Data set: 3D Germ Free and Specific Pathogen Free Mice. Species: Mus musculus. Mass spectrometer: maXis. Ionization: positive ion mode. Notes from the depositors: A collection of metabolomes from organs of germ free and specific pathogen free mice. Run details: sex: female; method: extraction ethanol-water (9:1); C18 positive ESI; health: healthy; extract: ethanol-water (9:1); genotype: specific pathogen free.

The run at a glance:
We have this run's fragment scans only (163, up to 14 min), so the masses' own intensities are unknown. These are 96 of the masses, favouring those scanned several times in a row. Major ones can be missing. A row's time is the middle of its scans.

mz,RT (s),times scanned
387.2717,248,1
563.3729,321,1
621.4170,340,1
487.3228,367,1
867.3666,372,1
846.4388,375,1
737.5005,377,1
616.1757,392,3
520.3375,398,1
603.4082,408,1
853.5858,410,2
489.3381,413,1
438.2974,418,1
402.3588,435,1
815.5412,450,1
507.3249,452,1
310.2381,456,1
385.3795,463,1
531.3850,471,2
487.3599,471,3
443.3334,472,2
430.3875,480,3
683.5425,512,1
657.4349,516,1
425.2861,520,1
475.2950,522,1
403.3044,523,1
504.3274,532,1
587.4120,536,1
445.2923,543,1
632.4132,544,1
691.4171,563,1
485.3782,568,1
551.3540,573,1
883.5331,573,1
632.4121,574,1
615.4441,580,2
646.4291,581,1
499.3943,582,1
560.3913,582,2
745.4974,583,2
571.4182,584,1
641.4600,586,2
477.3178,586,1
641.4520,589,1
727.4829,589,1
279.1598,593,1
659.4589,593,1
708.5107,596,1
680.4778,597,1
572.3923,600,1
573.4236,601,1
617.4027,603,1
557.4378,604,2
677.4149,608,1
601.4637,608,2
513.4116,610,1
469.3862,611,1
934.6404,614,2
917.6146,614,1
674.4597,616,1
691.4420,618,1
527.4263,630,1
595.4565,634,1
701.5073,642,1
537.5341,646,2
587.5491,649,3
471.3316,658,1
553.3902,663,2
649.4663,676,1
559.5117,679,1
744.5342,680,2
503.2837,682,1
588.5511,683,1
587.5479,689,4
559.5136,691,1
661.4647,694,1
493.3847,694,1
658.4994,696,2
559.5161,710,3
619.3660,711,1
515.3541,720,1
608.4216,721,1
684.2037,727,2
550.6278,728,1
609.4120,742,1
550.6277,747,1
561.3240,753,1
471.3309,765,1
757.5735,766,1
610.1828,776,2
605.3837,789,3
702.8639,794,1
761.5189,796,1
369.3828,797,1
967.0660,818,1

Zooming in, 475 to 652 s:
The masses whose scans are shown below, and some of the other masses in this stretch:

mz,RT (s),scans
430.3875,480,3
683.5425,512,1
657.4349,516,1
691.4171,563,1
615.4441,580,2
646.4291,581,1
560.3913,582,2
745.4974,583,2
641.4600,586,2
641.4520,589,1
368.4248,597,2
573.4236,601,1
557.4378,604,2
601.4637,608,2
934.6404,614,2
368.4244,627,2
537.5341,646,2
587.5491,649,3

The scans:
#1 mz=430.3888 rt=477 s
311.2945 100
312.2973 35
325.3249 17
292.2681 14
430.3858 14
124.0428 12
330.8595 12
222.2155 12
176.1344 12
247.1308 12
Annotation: Tentative composition C25H52NO4+. Some main peaks are unassigned, so the spectrum may be mixed.

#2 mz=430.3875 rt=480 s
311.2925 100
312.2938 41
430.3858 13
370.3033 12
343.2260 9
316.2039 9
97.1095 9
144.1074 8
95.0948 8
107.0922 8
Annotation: Tentative composition C25H52NO4+. This scan alone may not settle the call. Confidence 0.77.
Peak assignments:
430.3858 precursor
311.2925 C20H39O2+ (C5H13NO2 lost)

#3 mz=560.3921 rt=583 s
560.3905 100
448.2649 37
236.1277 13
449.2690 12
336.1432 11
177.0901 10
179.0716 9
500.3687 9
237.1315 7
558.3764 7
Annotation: Tentative composition C31H55NNaO6+. This scan alone may not settle the call. Confidence 0.60.
Peak assignments:
560.3905 precursor
500.3687 C29H51NNaO4+ (C2H4O2 lost)
448.2649 C23H39NNaO6+ (C8H16 lost)
336.1432 C15H23NNaO6+
236.1277 C13H18NO3+
177.0901 C11H13O2+

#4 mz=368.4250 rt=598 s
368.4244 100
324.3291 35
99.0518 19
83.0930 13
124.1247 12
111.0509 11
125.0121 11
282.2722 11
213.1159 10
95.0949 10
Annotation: Tentative composition C25H54N+. This scan alone may not settle the call.

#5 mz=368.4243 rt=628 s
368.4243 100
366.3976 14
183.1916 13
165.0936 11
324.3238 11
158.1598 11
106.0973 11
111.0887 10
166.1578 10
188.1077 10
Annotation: Tentative composition C25H54N+. This scan alone may not settle the call.

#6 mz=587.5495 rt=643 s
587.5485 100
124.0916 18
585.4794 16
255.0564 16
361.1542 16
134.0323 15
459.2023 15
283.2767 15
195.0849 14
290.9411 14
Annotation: Tentative composition C36H72N2NaO2+. Another ion of the same compound would help confirm this. Some main peaks are unassigned, so the spectrum may be mixed.

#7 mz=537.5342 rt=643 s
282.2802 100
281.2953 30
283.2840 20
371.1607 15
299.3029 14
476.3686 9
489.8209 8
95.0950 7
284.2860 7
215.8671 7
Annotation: Tentative composition C34H69N2O2+. Confidence 0.84. Likely class: Fatty Acyls.
Structure candidates for C34H68N2O2 [M+H]+, most likely first:
N-[2-(hexadecanoylamino)ethyl]hexadecanamide, CCCCCCCCCCCCCCCC(=O)NCCNC(=O)CCCCCCCCCCCCCCC 21%
2-hexyl-N-[2-(2-hexyldecanoylamino)ethyl]decanamide, CCCCCCCCC(CCCCCC)C(=O)NCCNC(=O)C(CCCCCC)CCCCCCCC 3%
other 76%
Peak assignments:
282.2802 C18H36NO+
281.2953 C18H37N2+

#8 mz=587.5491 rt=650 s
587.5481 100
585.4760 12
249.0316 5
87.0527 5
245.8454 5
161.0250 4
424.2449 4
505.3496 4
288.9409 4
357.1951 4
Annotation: Tentative composition C36H72N2NaO2+. Another ion of the same compound would help confirm this.

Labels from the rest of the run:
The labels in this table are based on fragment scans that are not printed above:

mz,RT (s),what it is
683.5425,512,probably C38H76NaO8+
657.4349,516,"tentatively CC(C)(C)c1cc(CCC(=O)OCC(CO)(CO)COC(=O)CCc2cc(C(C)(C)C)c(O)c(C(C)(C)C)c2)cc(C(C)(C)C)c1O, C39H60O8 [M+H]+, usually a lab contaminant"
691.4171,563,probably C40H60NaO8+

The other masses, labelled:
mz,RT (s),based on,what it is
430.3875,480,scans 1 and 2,tentatively C25H52NO4+ (the spectrum may be mixed)
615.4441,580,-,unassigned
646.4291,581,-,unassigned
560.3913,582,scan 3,tentatively C31H55NNaO6+
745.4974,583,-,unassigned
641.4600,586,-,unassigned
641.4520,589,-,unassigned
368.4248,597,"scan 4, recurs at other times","tentatively C25H54N+ (perhaps background, or a peak's tail)"
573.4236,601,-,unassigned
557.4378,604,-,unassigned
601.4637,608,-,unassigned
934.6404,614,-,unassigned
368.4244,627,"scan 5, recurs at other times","tentatively C25H54N+ (perhaps background, or a peak's tail)"
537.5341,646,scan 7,tentatively C34H69N2O2+
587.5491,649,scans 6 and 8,tentatively C36H72N2NaO2+ (the spectrum may be mixed)